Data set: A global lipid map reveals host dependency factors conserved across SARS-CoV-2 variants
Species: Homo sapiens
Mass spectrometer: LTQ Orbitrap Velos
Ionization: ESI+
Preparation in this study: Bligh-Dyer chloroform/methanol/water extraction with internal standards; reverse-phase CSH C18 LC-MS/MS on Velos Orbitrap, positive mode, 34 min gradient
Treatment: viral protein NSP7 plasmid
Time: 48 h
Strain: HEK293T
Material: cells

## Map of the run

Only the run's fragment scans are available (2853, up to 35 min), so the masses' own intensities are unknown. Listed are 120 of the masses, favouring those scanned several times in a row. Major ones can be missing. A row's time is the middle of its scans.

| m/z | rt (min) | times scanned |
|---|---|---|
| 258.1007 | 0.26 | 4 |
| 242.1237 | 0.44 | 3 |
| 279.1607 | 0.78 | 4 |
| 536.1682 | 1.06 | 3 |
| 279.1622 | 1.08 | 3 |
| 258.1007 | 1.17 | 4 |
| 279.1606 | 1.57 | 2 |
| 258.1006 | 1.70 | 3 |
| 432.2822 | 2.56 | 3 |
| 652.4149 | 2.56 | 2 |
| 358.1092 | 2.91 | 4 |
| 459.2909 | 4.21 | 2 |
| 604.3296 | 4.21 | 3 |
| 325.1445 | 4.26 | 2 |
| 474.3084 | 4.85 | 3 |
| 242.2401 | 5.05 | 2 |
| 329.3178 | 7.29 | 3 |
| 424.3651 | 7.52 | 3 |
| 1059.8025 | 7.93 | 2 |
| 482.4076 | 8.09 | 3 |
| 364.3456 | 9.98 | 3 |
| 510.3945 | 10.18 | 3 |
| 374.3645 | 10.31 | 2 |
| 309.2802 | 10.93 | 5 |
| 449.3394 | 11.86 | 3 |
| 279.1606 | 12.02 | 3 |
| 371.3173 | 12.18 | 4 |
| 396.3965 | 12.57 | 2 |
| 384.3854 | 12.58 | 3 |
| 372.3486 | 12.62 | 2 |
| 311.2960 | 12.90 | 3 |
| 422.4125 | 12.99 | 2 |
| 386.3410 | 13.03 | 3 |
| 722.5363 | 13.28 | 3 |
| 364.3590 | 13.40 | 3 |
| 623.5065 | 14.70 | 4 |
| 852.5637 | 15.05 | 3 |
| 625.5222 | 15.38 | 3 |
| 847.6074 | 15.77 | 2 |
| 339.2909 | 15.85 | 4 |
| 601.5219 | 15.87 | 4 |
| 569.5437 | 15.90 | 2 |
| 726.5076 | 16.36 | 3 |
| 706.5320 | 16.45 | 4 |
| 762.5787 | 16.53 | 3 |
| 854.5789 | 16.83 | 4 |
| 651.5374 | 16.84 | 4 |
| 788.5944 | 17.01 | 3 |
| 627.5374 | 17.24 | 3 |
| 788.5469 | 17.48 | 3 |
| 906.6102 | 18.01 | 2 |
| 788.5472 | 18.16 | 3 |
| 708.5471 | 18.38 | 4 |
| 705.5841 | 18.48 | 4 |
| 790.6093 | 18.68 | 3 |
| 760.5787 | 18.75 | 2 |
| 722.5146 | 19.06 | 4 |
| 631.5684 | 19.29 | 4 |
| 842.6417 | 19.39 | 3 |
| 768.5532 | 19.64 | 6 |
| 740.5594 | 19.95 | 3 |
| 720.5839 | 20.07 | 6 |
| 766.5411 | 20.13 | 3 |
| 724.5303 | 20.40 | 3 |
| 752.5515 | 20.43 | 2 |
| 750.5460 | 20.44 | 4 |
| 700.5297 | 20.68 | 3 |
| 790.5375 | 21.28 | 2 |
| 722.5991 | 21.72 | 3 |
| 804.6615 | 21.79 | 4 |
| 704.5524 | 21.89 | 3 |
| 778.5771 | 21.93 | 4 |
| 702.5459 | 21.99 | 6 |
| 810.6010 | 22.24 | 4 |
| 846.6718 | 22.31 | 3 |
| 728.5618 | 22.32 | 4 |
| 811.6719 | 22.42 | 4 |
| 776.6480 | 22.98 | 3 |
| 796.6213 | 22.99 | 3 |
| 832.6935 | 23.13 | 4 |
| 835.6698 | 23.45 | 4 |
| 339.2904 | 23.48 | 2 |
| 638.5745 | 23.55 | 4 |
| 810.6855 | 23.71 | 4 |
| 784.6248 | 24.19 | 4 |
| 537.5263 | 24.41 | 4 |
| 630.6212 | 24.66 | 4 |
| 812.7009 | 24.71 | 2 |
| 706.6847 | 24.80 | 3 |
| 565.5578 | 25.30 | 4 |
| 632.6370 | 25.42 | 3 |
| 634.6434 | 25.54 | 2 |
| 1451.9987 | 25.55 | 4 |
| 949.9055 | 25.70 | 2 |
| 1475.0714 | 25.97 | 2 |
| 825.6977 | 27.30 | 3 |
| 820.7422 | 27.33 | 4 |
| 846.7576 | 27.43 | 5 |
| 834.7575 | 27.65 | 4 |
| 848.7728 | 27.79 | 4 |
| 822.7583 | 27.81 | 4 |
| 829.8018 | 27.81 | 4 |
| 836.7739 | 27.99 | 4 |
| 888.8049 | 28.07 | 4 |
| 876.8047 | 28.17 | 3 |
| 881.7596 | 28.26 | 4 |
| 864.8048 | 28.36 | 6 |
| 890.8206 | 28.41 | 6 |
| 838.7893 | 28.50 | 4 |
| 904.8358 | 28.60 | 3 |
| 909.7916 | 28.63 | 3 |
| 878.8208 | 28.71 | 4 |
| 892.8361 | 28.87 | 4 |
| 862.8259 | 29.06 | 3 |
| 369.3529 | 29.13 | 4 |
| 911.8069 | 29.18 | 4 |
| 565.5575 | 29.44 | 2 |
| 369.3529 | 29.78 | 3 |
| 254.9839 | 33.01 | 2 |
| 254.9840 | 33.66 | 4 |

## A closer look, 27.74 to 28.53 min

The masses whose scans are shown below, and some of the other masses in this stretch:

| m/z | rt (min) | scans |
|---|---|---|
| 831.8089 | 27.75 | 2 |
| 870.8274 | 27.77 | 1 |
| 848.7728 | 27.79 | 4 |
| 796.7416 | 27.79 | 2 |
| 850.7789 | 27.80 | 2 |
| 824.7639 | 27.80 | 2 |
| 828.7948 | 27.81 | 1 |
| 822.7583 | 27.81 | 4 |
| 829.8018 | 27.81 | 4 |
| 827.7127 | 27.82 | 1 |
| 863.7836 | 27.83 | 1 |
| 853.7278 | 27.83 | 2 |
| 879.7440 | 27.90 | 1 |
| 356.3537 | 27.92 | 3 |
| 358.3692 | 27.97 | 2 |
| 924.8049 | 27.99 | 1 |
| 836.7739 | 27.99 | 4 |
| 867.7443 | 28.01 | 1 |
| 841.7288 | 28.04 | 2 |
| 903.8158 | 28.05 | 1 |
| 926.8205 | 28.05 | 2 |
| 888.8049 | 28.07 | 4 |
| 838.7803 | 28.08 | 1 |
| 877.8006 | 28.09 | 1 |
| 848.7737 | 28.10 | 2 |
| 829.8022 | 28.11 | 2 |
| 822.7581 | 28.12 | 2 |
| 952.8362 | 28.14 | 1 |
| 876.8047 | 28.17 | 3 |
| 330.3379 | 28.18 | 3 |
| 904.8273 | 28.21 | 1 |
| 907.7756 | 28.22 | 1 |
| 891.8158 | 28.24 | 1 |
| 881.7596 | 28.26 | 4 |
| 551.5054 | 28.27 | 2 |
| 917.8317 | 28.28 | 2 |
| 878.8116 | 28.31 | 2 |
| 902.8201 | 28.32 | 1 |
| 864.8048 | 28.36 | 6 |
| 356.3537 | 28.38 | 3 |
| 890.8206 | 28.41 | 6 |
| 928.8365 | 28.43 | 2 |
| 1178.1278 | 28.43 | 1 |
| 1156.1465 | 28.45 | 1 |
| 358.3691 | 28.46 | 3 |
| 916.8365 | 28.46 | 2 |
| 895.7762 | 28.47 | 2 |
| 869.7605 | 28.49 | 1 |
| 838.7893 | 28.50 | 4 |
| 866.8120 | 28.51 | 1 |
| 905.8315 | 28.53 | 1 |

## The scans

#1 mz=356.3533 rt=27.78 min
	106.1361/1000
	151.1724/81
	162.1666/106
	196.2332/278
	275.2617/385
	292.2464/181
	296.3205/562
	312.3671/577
Tentative composition C22H46NO2+. Much of the strong signal is not assigned to this ion.

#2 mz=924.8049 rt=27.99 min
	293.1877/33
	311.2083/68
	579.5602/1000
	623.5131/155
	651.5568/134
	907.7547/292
The ion is C59H106NO6+. Likely class: Glycerolipids. This scan alone may not settle the call.
Peak formulas, by exact mass:
  m/z 623.5131 C37H69NO6+•
  m/z 651.5568 C40H75O6+

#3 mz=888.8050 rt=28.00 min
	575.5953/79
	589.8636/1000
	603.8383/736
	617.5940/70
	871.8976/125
The ion is C56H106NO6+. This scan alone may not settle the call. Much of the strong signal is not assigned to this ion.

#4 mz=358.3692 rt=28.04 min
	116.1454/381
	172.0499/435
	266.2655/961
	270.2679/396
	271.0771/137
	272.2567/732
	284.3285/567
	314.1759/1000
Tentative composition C22H48NO2+.

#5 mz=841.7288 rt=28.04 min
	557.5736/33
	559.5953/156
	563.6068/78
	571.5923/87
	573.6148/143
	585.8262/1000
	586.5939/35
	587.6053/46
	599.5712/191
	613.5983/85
The ion is C52H98NaO6+. This scan alone may not settle the call. Much of the strong signal is not assigned to this ion.

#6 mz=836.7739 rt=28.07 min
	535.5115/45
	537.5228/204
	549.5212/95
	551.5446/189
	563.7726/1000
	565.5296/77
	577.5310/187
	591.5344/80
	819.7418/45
Tentative composition C52H102NO6+. Much of the strong signal is not assigned to this ion.

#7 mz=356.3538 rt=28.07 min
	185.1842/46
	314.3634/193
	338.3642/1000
The ion is C22H46NO2+. Much of the strong signal is not assigned to this ion.

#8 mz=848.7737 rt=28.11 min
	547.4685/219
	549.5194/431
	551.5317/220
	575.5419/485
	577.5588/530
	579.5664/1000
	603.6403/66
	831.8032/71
Tentative composition C53H102NO6+.

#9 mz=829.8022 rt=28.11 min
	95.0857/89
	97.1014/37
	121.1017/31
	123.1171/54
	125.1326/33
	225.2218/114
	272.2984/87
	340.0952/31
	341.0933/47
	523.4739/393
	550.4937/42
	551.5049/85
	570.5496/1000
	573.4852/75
Low-mass fragments fit 123.1171 C9H15+, 95.0857 C7H11+. No formula scored well. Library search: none.

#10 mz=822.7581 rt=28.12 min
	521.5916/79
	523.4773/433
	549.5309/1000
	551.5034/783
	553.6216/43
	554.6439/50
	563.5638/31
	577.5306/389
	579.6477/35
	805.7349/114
The ion is C51H100NO6+.

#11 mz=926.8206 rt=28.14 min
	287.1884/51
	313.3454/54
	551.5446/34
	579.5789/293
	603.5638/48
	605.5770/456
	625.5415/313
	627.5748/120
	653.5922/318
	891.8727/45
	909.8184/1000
Tentative composition C59H108NO6+.
Peak formulas, by exact mass:
  m/z 625.5415 C38H73O6+
  m/z 627.5748 C42H75O3+
  m/z 909.8184 C59H107NO5+•

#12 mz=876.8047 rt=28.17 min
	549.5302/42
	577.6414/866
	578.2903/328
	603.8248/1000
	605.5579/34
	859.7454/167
Tentative composition C55H106NO6+. Much of the strong signal is not assigned to this ion.

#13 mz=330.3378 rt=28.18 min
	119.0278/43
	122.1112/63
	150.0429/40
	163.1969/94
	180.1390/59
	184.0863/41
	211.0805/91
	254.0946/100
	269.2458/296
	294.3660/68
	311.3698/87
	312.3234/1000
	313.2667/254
Tentative composition C20H44NO2+.

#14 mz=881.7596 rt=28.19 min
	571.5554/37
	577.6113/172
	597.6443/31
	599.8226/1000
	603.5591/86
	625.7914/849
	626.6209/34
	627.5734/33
The ion is C55H102NaO6+. This scan alone may not settle the call. Much of the strong signal is not assigned to this ion.

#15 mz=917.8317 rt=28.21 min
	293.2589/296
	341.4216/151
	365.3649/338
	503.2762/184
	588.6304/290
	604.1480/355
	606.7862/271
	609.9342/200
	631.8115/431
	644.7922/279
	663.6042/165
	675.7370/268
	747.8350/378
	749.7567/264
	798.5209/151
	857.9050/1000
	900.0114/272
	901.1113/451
Tentative composition C57H109N2O6+. Another ion of the same compound would help confirm this.

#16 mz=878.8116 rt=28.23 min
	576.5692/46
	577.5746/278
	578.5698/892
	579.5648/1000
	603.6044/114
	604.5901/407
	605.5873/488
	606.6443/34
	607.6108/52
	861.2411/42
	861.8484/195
Tentative composition C55H106NO6+. The selected precursor is its M+2 isotope peak.

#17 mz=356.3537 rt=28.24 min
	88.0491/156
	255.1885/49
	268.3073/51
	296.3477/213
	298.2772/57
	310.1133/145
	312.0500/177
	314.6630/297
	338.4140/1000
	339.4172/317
The ion is C22H46NO2+. Much of the strong signal is not assigned to this ion.

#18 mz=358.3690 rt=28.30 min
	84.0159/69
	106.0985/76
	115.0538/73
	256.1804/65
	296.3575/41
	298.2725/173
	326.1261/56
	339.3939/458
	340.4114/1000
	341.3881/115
Tentative composition C22H48NO2+. This scan alone may not settle the call. Much of the strong signal is not assigned to this ion.

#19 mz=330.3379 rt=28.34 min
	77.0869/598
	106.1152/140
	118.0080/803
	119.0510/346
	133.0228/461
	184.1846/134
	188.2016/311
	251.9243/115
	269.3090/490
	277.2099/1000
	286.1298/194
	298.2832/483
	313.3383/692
Tentative composition C20H44NO2+. Much of the strong signal is not assigned to this ion.

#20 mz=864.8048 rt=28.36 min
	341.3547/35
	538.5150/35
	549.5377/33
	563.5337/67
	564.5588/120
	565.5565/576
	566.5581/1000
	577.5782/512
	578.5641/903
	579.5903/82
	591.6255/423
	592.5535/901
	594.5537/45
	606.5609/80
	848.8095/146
Tentative composition C54H106NO6+.

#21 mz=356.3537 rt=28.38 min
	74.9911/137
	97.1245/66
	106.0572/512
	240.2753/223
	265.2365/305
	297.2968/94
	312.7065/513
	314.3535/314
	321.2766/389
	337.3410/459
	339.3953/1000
Tentative composition C22H46NO2+. Much of the strong signal is not assigned to this ion.

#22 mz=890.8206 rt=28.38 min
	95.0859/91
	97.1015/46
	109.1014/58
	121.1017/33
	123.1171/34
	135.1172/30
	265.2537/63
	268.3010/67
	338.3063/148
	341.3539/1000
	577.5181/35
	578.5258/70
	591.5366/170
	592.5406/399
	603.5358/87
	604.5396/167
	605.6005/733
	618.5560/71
The ion is C56H108NO6+.

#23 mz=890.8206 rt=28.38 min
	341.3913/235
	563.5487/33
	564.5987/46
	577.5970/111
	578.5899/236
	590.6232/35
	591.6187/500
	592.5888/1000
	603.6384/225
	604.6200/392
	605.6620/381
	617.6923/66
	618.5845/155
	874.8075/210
Tentative composition C56H108NO6+.

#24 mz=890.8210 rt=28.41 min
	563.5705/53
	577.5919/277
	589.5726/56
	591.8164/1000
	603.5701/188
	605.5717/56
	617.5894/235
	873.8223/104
Tentative composition C56H108NO6+.

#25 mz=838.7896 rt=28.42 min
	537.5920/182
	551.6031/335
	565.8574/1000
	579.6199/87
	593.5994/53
Tentative composition C52H104NO6+. Much of the strong signal is not assigned to this ion.

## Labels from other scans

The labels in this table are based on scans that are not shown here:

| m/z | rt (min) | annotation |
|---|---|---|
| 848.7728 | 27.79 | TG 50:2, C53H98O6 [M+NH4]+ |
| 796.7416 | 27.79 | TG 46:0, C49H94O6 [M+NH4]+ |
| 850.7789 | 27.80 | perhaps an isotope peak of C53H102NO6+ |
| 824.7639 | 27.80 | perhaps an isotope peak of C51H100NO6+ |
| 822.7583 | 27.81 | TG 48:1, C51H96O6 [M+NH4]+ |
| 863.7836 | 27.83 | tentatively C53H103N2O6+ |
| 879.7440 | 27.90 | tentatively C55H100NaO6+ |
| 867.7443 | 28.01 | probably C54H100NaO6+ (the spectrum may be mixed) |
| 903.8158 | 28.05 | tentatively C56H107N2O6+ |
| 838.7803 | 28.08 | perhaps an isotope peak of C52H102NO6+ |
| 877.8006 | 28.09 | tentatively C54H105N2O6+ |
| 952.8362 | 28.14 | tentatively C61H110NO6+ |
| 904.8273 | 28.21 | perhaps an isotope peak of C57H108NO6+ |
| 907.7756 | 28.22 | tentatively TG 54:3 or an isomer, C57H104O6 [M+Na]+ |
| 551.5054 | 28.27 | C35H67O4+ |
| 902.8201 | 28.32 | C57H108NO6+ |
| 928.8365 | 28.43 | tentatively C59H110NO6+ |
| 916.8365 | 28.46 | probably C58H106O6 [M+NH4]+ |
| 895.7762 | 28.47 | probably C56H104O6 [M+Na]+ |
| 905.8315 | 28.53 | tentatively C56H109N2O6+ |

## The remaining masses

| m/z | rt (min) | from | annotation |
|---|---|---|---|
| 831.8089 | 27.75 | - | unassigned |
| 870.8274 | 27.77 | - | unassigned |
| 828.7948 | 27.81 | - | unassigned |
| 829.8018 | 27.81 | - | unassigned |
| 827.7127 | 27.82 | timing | probably [M+Na]+ of the molecule that gives 822.7583 (TG 48:1) |
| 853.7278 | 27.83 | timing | probably [M+Na]+ of the molecule that gives 848.7728 (TG 50:2) |
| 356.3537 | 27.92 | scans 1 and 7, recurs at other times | tentatively C22H46NO2+ (the spectrum may be mixed) (perhaps background, or a peak's tail) |
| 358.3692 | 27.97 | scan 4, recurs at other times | tentatively C22H48NO2+ (perhaps background, or a peak's tail) |
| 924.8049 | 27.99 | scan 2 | probably C59H106NO6+ |
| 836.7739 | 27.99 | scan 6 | tentatively C52H102NO6+ (the spectrum may be mixed) |
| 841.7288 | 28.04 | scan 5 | probably C52H98NaO6+ (the spectrum may be mixed) |
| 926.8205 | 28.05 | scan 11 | tentatively C59H108NO6+ |
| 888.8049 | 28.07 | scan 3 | probably C56H106NO6+ (the spectrum may be mixed) |
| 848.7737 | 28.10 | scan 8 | tentatively C53H102NO6+ |
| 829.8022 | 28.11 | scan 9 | unassigned |
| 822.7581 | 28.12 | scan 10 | probably C51H100NO6+ |
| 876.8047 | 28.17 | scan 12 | tentatively C55H106NO6+ (the spectrum may be mixed) |
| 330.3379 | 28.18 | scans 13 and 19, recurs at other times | tentatively C20H44NO2+ (perhaps background, or a peak's tail) |
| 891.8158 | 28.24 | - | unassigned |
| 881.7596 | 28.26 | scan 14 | probably C55H102NaO6+ (the spectrum may be mixed) |
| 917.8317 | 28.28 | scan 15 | tentatively C57H109N2O6+ |
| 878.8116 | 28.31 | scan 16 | perhaps an isotope peak of C55H106NO6+ |
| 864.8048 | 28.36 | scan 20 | tentatively C54H106NO6+ |
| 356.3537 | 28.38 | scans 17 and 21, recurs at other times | probably C22H46NO2+ (the spectrum may be mixed) (perhaps background, or a peak's tail) |
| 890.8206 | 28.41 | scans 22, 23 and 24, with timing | probably [M+NH4]+ of the molecule that gives 895.7762 (C56H104O6) |
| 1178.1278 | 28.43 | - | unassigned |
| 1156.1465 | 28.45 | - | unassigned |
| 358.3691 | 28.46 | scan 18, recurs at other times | tentatively C22H48NO2+ (the spectrum may be mixed) (perhaps background, or a peak's tail) |
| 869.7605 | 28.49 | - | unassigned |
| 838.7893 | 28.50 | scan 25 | tentatively C52H104NO6+ (the spectrum may be mixed) |
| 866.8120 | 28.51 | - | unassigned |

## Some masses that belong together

- At 27.79 min, 2 masses probably come from one molecule, TG 50:2 (C53H98O6): 848.7728 [M+NH4]+ and 853.7278 [M+Na]+.
- At 27.81 min, 2 masses probably come from one molecule, TG 48:1 (C51H96O6): 822.7583 [M+NH4]+ and 827.7127 [M+Na]+.
- At 28.47 min, 2 masses probably come from one molecule, C56H104O6: 895.7762 [M+Na]+ and 890.8206 [M+NH4]+.